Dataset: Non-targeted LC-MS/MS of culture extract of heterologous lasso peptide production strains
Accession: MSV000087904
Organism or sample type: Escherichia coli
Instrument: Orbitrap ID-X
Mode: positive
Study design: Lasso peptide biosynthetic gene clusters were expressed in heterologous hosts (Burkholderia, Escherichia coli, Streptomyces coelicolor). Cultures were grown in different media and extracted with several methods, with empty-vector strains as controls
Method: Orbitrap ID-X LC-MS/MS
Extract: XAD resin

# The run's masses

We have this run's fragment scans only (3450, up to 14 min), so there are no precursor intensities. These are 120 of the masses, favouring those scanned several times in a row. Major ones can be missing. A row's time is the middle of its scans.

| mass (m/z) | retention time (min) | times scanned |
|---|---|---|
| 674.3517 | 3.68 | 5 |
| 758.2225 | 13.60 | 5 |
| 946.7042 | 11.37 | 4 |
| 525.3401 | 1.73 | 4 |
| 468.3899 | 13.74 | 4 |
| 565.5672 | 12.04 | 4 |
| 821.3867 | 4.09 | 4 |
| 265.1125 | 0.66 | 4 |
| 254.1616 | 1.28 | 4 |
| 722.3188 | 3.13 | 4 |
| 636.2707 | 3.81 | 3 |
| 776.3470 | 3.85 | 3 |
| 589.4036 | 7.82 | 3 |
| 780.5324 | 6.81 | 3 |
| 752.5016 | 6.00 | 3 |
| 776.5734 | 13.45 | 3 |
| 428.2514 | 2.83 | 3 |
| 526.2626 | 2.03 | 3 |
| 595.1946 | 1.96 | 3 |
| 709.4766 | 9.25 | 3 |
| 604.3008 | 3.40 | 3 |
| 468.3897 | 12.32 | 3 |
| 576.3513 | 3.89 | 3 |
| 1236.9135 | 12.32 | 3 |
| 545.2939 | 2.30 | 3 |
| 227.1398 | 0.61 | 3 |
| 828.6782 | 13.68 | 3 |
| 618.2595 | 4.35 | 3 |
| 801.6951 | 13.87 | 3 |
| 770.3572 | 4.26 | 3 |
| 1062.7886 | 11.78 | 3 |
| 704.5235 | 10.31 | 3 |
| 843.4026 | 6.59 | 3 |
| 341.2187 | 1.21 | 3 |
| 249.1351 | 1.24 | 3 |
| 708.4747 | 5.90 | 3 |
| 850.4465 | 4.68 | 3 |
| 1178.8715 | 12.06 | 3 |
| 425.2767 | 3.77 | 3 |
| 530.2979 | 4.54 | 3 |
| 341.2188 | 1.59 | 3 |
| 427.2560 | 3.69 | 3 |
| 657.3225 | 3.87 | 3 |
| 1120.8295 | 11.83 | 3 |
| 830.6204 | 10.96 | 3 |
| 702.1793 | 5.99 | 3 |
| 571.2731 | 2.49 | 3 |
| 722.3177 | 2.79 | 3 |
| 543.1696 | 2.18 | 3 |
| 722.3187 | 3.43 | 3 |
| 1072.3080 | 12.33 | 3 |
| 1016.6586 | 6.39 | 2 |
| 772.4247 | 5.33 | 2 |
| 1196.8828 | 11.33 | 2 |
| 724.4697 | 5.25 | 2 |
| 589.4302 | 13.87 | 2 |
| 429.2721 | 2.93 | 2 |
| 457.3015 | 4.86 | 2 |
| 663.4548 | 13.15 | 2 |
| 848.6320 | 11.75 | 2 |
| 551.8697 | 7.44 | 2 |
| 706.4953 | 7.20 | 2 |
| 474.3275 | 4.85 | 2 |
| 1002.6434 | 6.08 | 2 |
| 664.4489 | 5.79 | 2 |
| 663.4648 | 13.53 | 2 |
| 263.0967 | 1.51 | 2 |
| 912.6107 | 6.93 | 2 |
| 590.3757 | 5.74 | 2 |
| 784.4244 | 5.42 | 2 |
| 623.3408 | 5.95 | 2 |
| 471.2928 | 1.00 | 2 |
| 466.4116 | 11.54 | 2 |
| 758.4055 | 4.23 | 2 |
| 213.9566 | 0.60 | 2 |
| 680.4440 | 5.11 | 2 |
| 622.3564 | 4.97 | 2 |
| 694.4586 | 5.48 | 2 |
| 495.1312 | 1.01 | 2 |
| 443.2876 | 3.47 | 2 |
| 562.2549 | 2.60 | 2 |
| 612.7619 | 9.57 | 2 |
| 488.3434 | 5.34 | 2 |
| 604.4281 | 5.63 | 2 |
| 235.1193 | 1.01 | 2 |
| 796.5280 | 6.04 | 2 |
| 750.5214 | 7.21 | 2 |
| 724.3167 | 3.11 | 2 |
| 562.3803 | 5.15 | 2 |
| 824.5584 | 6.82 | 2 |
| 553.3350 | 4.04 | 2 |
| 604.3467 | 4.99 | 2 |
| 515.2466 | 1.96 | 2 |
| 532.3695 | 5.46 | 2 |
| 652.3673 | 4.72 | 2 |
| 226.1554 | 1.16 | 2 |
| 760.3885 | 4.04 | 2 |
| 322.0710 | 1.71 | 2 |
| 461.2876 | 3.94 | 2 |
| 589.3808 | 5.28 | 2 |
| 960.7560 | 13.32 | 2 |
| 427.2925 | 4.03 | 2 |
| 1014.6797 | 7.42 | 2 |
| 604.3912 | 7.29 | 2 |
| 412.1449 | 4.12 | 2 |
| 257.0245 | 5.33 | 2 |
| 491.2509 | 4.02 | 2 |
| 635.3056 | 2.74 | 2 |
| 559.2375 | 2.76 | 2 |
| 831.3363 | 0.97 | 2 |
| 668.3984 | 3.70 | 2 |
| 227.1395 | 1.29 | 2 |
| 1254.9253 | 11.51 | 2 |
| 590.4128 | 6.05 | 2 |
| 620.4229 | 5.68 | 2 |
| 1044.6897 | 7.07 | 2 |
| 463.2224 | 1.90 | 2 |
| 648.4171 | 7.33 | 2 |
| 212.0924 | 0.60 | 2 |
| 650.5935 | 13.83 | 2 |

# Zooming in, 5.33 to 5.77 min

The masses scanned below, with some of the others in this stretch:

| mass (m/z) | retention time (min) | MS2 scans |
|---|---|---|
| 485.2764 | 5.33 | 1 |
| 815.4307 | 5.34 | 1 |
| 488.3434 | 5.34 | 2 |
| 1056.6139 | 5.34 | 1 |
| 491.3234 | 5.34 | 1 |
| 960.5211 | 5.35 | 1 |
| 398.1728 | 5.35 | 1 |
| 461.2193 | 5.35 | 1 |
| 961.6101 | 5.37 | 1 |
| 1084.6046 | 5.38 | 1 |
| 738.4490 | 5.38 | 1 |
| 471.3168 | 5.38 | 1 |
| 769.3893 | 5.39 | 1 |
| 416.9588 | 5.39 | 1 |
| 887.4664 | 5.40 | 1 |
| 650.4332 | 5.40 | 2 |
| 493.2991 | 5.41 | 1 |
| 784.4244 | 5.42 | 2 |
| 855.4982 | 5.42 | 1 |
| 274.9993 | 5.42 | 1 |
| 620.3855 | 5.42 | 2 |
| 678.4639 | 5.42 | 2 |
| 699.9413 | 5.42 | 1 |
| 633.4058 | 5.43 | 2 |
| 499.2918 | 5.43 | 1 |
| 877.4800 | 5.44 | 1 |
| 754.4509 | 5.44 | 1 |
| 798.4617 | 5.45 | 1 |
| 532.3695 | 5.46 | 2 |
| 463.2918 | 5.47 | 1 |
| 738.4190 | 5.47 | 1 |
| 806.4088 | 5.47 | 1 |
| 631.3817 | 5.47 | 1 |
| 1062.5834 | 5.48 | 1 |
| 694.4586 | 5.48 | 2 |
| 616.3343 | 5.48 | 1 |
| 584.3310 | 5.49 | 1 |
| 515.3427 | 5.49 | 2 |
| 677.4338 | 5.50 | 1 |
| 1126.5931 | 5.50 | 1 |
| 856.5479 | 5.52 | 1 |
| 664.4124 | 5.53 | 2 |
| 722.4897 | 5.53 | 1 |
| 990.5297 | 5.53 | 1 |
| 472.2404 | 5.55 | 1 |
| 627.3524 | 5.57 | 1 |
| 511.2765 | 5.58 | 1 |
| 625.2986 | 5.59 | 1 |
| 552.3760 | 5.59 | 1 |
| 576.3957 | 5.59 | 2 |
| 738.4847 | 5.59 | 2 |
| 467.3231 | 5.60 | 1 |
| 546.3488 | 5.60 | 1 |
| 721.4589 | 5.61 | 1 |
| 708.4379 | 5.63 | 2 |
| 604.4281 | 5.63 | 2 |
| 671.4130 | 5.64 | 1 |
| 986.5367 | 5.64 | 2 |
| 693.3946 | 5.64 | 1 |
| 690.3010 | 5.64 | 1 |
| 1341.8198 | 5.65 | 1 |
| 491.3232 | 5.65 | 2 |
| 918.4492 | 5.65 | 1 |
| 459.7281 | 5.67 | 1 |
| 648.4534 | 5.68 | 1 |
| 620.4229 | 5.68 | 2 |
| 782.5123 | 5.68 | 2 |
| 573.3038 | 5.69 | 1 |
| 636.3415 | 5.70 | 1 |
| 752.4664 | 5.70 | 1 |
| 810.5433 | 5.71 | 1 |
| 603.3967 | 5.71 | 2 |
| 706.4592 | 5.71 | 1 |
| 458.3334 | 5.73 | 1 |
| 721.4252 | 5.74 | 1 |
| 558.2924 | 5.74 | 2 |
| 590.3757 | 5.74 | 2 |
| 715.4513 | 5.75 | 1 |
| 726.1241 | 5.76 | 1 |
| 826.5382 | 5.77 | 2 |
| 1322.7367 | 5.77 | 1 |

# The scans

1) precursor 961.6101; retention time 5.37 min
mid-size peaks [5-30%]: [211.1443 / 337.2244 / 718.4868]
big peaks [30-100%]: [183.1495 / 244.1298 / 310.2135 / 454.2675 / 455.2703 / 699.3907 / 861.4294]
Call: Unknown.

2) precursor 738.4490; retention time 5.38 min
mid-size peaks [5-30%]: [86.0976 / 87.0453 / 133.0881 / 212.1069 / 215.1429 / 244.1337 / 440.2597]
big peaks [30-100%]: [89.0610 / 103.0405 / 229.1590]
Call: Best ion formula, uncertain: C32H68NO17+. This scan alone may not settle the call.

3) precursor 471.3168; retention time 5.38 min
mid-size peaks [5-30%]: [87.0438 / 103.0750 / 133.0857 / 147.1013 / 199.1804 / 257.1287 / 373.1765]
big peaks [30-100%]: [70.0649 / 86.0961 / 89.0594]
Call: Small ions: 89.0594 C4H9O2+, 87.0438 C4H7O2+, 86.0961 C5H12N+, 70.0649 C4H8N+.

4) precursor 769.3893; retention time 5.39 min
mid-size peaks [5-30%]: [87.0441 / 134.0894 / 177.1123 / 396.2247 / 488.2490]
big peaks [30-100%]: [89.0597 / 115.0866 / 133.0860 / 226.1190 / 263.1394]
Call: Fragments: 263.1394 C14H19N2O3+, 226.1190 C10H16N3O3+, 115.0866 C5H11N2O+, 87.0441 C4H7O2+. Best ion formula, uncertain: C37H53N8O10+.

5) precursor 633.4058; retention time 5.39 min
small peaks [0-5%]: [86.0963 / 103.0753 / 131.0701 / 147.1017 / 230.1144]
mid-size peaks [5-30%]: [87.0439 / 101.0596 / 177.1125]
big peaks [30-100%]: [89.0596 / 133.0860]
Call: Peaks explained: 177.1125 C8H17O4+, 147.1017 C7H15O3+, 101.0596 C5H9O2+, 89.0596 C4H9O2+, 87.0439 C4H7O2+. Best ion formula, uncertain: C29H61O14+.

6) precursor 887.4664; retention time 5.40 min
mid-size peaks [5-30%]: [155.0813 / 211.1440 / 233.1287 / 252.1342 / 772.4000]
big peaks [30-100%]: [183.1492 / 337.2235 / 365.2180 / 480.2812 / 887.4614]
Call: Fragment formulas: 772.4000 C41H54N7O8+, 183.1492 C10H19N2O+, 155.0813 C7H11N2O2+. Ion C46H63N8O10+, likely [M+H]+ of C46H62N8O10; structure open. Likely class: Carboxylic acids and derivatives.

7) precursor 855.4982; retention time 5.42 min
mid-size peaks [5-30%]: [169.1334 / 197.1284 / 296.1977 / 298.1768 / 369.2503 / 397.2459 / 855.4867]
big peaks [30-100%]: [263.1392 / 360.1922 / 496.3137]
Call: Assigned ions: 296.1977 C15H26N3O3+, 263.1392 C14H19N2O3+, 197.1284 C10H17N2O2+, 169.1334 C9H17N2O+. Tentatively CC(C)C(NC(=O)C(NC(=O)C1CCCN1C(=O)C(N)C(C)O)C(C)C)C(=O)NC(C(=O)N1CCCC1C(=O)N1CCCC1C(=O)NC(Cc1ccccc1)C(=O)O)C(C)C or a related isomer (C43H66N8O10, [M+H]+). Likely class: Polypeptides.

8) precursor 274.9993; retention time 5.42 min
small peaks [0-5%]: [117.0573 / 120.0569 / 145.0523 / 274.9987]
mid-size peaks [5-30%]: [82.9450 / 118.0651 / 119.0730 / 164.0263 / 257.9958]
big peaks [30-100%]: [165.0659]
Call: Probably not a sample metabolite as such: calcium adduct ion, CaC7H10N3O4Cl+.

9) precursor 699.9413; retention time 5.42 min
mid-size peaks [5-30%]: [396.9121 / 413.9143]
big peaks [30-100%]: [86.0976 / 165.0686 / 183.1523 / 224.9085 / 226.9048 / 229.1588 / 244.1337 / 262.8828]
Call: Unassigned.

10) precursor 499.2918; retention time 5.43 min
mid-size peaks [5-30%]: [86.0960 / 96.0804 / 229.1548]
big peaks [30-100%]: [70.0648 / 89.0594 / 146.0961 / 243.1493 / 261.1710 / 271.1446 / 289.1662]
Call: Ion C27H39N4O5+, likely [M+H]+ of C27H38N4O5; structure open. This scan alone may not settle the call.

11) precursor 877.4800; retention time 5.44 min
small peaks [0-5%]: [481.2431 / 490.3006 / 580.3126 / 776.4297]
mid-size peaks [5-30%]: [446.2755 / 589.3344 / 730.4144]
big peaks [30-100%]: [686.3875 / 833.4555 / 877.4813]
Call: Elutes with scan 7, and together they fit one molecule, C43H66N8O10, as [M+H]+ there and [M+Na]+ here. The ion is then C43H66N8NaO10+.
Possible structures for C43H66N8O10 [M+Na]+ (probability): CC(C)C(NC(=O)C(NC(=O)C1CCCN1C(=O)C(N)C(C)O)C(C)C)C(=O)NC(C(=O)N1CCCC1C(=O)N1CCCC1C(=O)NC(Cc1ccccc1)C(=O)O)C(C)C (0.48) | none of these (0.52)

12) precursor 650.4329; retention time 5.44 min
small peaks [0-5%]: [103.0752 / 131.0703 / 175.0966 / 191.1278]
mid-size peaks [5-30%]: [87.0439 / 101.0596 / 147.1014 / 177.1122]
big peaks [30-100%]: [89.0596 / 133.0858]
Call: Assigned product ions: 177.1122 C8H17O4+, 147.1014 C7H15O3+, 89.0596 C4H9O2+, 87.0439 C4H7O2+. Ion C29H64NO14+, likely [M+NH4]+ of C29H60O14; structure open. Likely class: Organooxygen compounds.

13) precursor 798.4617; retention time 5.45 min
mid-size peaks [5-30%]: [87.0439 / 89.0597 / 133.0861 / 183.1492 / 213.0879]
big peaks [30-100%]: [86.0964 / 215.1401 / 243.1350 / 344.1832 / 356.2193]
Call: Fragments: 215.1401 C10H19N2O3+, 183.1492 C10H19N2O+, 89.0597 C4H9O2+, 87.0439 C4H7O2+, 86.0964 C5H12N+. Ion C37H64N7O12+, likely [M+H]+ of C37H63N7O12; structure open.

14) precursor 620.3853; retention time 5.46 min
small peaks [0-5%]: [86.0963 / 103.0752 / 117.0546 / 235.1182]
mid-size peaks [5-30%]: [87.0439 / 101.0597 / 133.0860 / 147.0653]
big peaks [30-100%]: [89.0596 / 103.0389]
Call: Fragments: 147.0653 C6H11O4+, 117.0546 C5H9O3+, 103.0389 C4H7O3+, 101.0597 C5H9O2+, 89.0596 C4H9O2+, 87.0439 C4H7O2+. Ion C27H58NO14+, likely [M+NH4]+ of C27H54O14; structure open. Likely class: Carboxylic acids and derivatives.

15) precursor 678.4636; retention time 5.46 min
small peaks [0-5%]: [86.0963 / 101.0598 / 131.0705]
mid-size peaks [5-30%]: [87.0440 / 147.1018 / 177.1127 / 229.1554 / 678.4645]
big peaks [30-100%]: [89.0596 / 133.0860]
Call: Peaks explained: 177.1127 C8H17O4+, 89.0596 C4H9O2+, 87.0440 C4H7O2+. Ion C31H68NO14+, likely [M+NH4]+ of C31H64O14; structure open.

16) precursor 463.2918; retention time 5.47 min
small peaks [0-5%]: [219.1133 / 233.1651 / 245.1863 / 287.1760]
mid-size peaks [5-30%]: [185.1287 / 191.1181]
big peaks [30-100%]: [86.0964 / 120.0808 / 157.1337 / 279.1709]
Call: Peaks explained: 157.1337 C8H17N2O+, 120.0808 C8H10N+, 86.0964 C5H12N+. Ion C24H39N4O5+, likely [M+H]+ of C24H38N4O5; structure open.

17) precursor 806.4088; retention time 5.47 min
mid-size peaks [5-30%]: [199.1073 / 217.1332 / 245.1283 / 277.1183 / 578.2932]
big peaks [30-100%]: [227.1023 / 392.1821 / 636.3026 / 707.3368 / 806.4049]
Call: Ion C41H56N7O10+, likely [M+H]+ of C41H55N7O10; structure open.

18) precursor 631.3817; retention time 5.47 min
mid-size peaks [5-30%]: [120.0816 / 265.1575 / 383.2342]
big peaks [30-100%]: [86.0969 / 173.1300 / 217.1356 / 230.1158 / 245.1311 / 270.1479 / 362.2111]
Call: Small ions: 86.0969 C5H12N+.

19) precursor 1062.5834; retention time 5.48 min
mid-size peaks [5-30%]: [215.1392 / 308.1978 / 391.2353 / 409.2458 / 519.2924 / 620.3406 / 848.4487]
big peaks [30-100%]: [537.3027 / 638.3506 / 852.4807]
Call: Unassigned.

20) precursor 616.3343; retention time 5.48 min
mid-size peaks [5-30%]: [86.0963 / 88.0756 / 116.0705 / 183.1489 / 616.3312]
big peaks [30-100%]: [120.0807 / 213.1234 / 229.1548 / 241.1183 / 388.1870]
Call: Small ions: 120.0807 C8H10N+, 116.0705 C5H10NO2+, 88.0756 C4H10NO+, 86.0963 C5H12N+.

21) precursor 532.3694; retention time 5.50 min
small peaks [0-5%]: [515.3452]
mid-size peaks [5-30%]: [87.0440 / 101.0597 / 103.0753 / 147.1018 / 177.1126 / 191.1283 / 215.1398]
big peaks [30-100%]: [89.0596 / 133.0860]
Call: Assigned product ions: 147.1018 C7H15O3+, 103.0753 C5H11O2+, 89.0596 C4H9O2+, 87.0440 C4H7O2+. Ion C24H54NO11+, likely [M+NH4]+ of C24H50O11; structure open. Likely class: Organooxygen compounds.
Possible structures for C24H50O11 [M+NH4]+ (probability): COCCOCCOCCOCCOCCOCCOCCOCCOCCOCCOC(C)C (0.11) | none of these (0.89)

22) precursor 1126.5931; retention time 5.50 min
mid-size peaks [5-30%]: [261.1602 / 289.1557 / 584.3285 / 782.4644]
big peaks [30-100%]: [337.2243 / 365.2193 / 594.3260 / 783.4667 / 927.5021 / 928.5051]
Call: No annotation.

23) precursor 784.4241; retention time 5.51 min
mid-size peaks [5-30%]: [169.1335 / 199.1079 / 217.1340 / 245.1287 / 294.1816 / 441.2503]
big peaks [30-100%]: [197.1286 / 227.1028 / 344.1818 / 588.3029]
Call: Fragment formulas: 588.3029 C29H42N5O8+, 227.1028 C10H15N2O4+, 197.1286 C10H17N2O2+, 169.1335 C9H17N2O+. Ion C39H58N7O10+, likely [M+H]+ of C39H57N7O10; structure open. Likely class: Carboxylic acids and derivatives.
Possible structures for C39H57N7O10 [M+H]+ (probability): CC(C)C(NC(=O)C(CCC(=O)O)NC(=O)C1CCCN1C(=O)C(Cc1ccccc1)NC(=O)C1CCCN1C(=O)C(NC(=O)C1CCCN1)C(C)C)C(=O)O (in silico) (0.07) | CC(C)C(N)C(=O)N1CCCC1C(=O)N1CCCC1C(=O)NC(Cc1ccccc1)C(=O)N1CCCC1C(=O)NC(CCC(=O)O)C(=O)NC(C(=O)O)C(C)C (in silico) (0.04) | none of these (0.89)

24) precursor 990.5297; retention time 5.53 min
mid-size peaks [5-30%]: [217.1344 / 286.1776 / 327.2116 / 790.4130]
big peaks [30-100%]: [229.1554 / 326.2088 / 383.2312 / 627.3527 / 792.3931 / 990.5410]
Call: Unassigned.

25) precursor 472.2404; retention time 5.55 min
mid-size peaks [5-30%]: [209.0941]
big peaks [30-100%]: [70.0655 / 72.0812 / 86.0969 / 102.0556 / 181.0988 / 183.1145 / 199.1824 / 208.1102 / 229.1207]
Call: Fragment formulas: 86.0969 C5H12N+, 72.0812 C4H10N+, 70.0655 C4H8N+. Ion C20H34N5O8+, likely [M+H]+ of C20H33N5O8; structure open.

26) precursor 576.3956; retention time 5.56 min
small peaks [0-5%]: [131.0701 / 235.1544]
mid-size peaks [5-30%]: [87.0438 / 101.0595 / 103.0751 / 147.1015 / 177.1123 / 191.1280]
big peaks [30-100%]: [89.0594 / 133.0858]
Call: Ion C26H58NO12+, likely [M+NH4]+ of C26H54O12; structure open. This scan alone may not settle the call.
Possible structures for C26H54O12 [M+NH4]+ (probability): COCCOCCOCCOCCOCCOCCOCCOCCOCCOCCOCCOC(C)C (0.14) | CCCCOCCOCCOCCOCCOCCOCCOCCOCCOCCOCCOCCO (0.07) | none of these (0.79)

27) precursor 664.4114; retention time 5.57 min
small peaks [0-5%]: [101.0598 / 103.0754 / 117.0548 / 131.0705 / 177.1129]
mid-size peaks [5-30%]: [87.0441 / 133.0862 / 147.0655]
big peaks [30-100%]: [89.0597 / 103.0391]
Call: Ion C29H62NO15+, likely [M+NH4]+ of C29H58O15; structure open. Likely class: Carboxylic acids and derivatives.

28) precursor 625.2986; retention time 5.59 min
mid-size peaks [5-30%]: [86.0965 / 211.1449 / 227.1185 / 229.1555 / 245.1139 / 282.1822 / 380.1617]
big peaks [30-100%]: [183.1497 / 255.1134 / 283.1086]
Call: Small ions: 86.0965 C5H12N+.

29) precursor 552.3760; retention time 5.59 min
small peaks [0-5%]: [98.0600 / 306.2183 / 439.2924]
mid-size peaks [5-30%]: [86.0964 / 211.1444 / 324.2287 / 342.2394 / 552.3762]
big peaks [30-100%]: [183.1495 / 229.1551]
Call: Assigned ions: 342.2394 C17H32N3O4+, 324.2287 C17H30N3O3+, 229.1551 C11H21N2O3+, 211.1444 C11H19N2O2+, 183.1495 C10H19N2O+, 86.0964 C5H12N+. Ion C28H50N5O6+, likely [M+H]+ of C28H49N5O6; structure open. Likely class: Carboxylic acids and derivatives.
Possible structures for C28H49N5O6 [M+H]+ (probability): CC(C)CC(N)C(=O)N1CCCC1C(=O)NC(CC(C)C)C(=O)N1CCCC1C(=O)NC(CC(C)C)C(=O)O (0.33) | CCC(C)C(N)C(=O)N1CCCC1C(=O)NC(C(=O)N1CCCC1C(=O)NC(C(=O)O)C(C)CC)C(C)CC (in silico) (0.10) | none of these (0.57)

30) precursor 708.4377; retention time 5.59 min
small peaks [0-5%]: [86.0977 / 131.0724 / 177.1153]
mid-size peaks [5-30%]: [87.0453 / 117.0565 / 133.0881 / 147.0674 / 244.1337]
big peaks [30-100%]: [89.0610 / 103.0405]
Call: Ion formula C31H66NO16+; adduct and structure open.

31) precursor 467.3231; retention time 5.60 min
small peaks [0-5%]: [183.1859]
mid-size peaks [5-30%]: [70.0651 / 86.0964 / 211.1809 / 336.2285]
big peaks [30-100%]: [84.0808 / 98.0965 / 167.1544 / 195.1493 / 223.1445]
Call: Small ions: 167.1544 C10H19N2+, 98.0965 C6H12N+, 86.0964 C5H12N+, 84.0808 C5H10N+, 70.0651 C4H8N+. Candidate ion formulas, none certain: C24H43N4O5+ 0.41.

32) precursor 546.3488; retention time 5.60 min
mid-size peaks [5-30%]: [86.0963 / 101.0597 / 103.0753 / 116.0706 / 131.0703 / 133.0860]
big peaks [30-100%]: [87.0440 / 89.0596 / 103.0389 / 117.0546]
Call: Peaks explained: 103.0389 C4H7O3+, 87.0440 C4H7O2+. Ion C24H52NO12+, likely [M+NH4]+ of C24H48O12; structure open.

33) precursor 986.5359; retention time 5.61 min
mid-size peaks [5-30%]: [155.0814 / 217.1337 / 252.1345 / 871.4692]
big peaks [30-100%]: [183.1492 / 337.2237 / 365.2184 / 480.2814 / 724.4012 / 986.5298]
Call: Fragment formulas: 252.1345 C12H18N3O3+, 217.1337 C13H17N2O+, 183.1492 C10H19N2O+, 155.0814 C7H11N2O2+. Tentatively CCC(C)C(NC(=O)C1CCCN1C(=O)CNC(=O)C1CCCN1C(=O)C(Cc1ccccc1)NC(=O)C1CCCN1C(=O)C(Cc1ccc(O)cc1)NC(=O)C(N)C(C)C)C(=O)N1CCCC1C(=O)O or a related isomer (C51H71N9O11, [M+H]+). Likely class: Carboxylic acids and derivatives.

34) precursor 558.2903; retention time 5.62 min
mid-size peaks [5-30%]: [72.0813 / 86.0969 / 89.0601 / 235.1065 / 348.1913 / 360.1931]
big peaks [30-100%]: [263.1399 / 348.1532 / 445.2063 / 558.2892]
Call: Ion C26H41N5NaO7+, likely [M+Na]+ of C26H41N5O7; structure open. This scan alone may not settle the call.
Possible structures for C26H41N5O7 [M+Na]+ (probability): CCC(C)C(NC(=O)C1CCCN1C(=O)C1CCCN1C(=O)C(NC(=O)C1CCC(=O)N1)C(C)C)C(=O)O (in silico) (0.07) | CC(C)CC(NC(=O)C1CCCN1C(=O)C1CCCN1C(=O)C(NC(=O)C1CCC(=O)N1)C(C)C)C(=O)O (in silico) (0.03) | none of these (0.90)

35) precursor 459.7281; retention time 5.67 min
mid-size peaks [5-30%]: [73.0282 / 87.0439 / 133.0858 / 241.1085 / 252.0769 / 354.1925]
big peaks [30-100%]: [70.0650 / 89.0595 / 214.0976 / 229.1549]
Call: Small ions: 89.0595 C4H9O2+, 87.0439 C4H7O2+, 73.0282 C3H5O2+, 70.0650 C4H8N+.

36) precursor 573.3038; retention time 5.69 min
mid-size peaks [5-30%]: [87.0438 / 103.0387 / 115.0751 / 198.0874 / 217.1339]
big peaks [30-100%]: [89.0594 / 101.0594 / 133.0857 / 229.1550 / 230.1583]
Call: Ion C28H41N6O7+, likely [M+H]+ of C28H40N6O7; structure open. This scan alone may not settle the call.

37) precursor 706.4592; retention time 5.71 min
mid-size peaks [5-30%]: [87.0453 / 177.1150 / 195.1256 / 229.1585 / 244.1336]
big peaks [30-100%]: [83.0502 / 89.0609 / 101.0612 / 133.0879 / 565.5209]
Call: Best ion formula, uncertain: C32H68NO15+. This spectrum alone may not be enough to confirm it.

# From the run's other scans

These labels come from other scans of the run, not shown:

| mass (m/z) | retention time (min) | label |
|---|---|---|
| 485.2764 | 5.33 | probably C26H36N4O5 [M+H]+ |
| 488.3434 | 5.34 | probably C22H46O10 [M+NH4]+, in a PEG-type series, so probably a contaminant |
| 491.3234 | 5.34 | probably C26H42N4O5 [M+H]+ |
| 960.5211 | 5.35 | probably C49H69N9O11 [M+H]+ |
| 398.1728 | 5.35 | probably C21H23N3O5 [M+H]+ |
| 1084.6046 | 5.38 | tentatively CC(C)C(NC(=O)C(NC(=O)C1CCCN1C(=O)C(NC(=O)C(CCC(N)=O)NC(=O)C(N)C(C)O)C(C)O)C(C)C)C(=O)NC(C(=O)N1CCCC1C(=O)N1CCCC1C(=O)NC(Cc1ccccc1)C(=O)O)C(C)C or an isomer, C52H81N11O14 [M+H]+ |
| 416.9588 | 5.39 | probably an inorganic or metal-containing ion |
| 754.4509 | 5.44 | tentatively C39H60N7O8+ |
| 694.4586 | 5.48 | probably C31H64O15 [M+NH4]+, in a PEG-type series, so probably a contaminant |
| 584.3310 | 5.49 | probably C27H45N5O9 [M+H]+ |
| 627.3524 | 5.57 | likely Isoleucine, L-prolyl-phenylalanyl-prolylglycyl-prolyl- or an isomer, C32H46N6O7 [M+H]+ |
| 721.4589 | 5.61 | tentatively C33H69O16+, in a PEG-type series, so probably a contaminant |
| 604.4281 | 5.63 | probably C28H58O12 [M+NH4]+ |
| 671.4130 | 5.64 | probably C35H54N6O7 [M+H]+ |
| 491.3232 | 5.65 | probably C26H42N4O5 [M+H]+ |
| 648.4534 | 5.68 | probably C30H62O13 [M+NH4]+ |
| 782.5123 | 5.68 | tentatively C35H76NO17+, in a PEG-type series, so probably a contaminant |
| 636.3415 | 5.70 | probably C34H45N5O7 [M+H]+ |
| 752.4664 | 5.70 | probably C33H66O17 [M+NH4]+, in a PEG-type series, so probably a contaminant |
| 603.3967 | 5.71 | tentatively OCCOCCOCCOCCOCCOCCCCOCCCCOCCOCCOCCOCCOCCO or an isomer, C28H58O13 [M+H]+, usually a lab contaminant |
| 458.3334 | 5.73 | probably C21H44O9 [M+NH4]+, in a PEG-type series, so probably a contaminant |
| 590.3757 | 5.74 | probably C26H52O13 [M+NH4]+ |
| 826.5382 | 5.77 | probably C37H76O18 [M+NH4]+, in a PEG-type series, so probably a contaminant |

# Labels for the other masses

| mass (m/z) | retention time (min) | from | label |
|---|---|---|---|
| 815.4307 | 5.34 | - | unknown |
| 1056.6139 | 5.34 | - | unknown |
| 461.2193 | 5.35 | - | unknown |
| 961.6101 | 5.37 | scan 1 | unknown |
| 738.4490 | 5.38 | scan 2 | tentatively C32H68NO17+ |
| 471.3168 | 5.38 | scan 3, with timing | probably [M+H]+ of the molecule that gives 488.3434 (C22H46O10), in a PEG-type series, so probably a contaminant |
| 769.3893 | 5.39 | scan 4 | tentatively C37H53N8O10+ |
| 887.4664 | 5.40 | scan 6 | probably C46H62N8O10 [M+H]+ |
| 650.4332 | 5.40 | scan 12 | probably C29H60O14 [M+NH4]+, in a PEG-type series, so probably a contaminant |
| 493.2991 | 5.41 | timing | probably [M+Na]+ of the molecule that gives 488.3434 (C22H46O10), in a PEG-type series, so probably a contaminant |
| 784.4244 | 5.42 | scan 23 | probably C39H57N7O10 [M+H]+ |
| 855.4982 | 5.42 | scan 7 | tentatively CC(C)C(NC(=O)C(NC(=O)C1CCCN1C(=O)C(N)C(C)O)C(C)C)C(=O)NC(C(=O)N1CCCC1C(=O)N1CCCC1C(=O)NC(Cc1ccccc1)C(=O)O)C(C)C or an isomer, C43H66N8O10 [M+H]+ |
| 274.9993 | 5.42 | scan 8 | probably a calcium adduct ion |
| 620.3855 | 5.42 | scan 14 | probably C27H54O14 [M+NH4]+, in a PEG-type series, so probably a contaminant |
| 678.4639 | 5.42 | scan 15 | probably C31H64O14 [M+NH4]+ |
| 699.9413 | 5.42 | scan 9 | unknown |
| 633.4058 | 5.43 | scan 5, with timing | probably [M+H]+ of the molecule that gives 650.4332 (C29H60O14), in a PEG-type series, so probably a contaminant |
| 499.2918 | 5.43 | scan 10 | probably C27H38N4O5 [M+H]+ |
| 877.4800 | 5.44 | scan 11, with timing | probably [M+Na]+ of the molecule that gives 855.4982 (C43H66N8O10) |
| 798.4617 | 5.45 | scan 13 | probably C37H63N7O12 [M+H]+ |
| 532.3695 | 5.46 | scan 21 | probably C24H50O11 [M+NH4]+, in a PEG-type series, so probably a contaminant |
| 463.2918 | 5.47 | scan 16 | probably C24H38N4O5 [M+H]+ |
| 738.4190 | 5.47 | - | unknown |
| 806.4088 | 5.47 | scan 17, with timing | probably C41H55N7O10 [M+H]+, though it may just be [M+Na]+ of the molecule that gives 784.4244 (C39H57N7O10) |
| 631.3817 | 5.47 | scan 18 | unknown |
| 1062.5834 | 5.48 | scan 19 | unknown |
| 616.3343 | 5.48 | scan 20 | unknown |
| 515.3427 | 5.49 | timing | probably [M+H]+ of the molecule that gives 532.3695 (C24H50O11), in a PEG-type series, so probably a contaminant |
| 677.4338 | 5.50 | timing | probably [M+H]+ of the molecule that gives 694.4586 (C31H64O15), in a PEG-type series, so probably a contaminant |
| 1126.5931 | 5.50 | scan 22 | unknown |
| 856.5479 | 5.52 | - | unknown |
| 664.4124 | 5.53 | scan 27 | probably C29H58O15 [M+NH4]+, in a PEG-type series, so probably a contaminant |
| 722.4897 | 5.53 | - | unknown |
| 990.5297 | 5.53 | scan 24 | unknown |
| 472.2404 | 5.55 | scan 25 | probably C20H33N5O8 [M+H]+ |
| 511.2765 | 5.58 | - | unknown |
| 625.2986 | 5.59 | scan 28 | unknown |
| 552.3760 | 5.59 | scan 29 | probably C28H49N5O6 [M+H]+ |
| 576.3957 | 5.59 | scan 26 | probably C26H54O12 [M+NH4]+, in a PEG-type series, so probably a contaminant |
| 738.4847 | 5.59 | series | probably a PEG-type polymer or detergent, one of a series 44.026 Da apart in neutral mass |
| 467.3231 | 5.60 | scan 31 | unknown |
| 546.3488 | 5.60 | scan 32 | probably C24H48O12 [M+NH4]+ |
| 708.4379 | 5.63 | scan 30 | probably C31H66NO16+, in a PEG-type series, so probably a contaminant |
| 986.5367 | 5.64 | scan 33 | tentatively CCC(C)C(NC(=O)C1CCCN1C(=O)CNC(=O)C1CCCN1C(=O)C(Cc1ccccc1)NC(=O)C1CCCN1C(=O)C(Cc1ccc(O)cc1)NC(=O)C(N)C(C)C)C(=O)N1CCCC1C(=O)O or an isomer, C51H71N9O11 [M+H]+ |
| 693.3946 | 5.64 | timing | probably [M+Na]+ of the molecule that gives 671.4130 (C35H54N6O7) |
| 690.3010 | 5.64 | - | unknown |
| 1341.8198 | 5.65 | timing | probably [2M+H]+ of the molecule that gives 671.4130 (C35H54N6O7) |
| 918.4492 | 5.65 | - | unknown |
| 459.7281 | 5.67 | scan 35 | unknown |
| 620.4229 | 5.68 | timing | probably [M+NH4]+ of the molecule that gives 603.3967 (tentatively OCCOCCOCCOCCOCCOCCCCOCCCCOCCOCCOCCOCCOCCO or an isomer), usually a lab contaminant |
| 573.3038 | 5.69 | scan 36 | probably C28H40N6O7 [M+H]+ |
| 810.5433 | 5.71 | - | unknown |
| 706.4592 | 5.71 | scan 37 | tentatively C32H68NO15+ |
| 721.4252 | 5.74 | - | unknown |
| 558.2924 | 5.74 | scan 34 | probably C26H41N5O7 [M+Na]+ |
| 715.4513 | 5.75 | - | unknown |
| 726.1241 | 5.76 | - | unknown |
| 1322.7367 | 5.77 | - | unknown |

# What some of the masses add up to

- At 5.34 min, 3 masses probably come from one molecule, C22H46O10, in a PEG-type series, so probably a contaminant: 488.3434 [M+NH4]+, 471.3168 [M+H]+ and 493.2991 [M+Na]+.
- At 5.40 min, 2 masses probably come from one molecule, C29H60O14, in a PEG-type series, so probably a contaminant: 650.4332 [M+NH4]+ and 633.4058 [M+H]+.
- At 5.42 min, 2 masses probably come from one molecule, tentatively CC(C)C(NC(=O)C(NC(=O)C1CCCN1C(=O)C(N)C(C)O)C(C)C)C(=O)NC(C(=O)N1CCCC1C(=O)N1CCCC1C(=O)NC(Cc1ccccc1)C(=O)O)C(C)C or an isomer (C43H66N8O10): 855.4982 [M+H]+ and 877.4800 [M+Na]+.
- At 5.46 min, 2 masses probably come from one molecule, C24H50O11, in a PEG-type series, so probably a contaminant: 532.3695 [M+NH4]+ and 515.3427 [M+H]+.
- At 5.48 min, 2 masses probably come from one molecule, C31H64O15, in a PEG-type series, so probably a contaminant: 694.4586 [M+NH4]+ and 677.4338 [M+H]+.
- At 5.64 min, 3 masses probably come from one molecule, C35H54N6O7: 671.4130 [M+H]+, 693.3946 [M+Na]+ and 1341.8198 [2M+H]+.
- At 5.71 min, 2 masses probably come from one molecule, tentatively OCCOCCOCCOCCOCCOCCCCOCCCCOCCOCCOCCOCCOCCO or an isomer (C28H58O13), usually a lab contaminant: 603.3967 [M+H]+ and 620.4229 [M+NH4]+.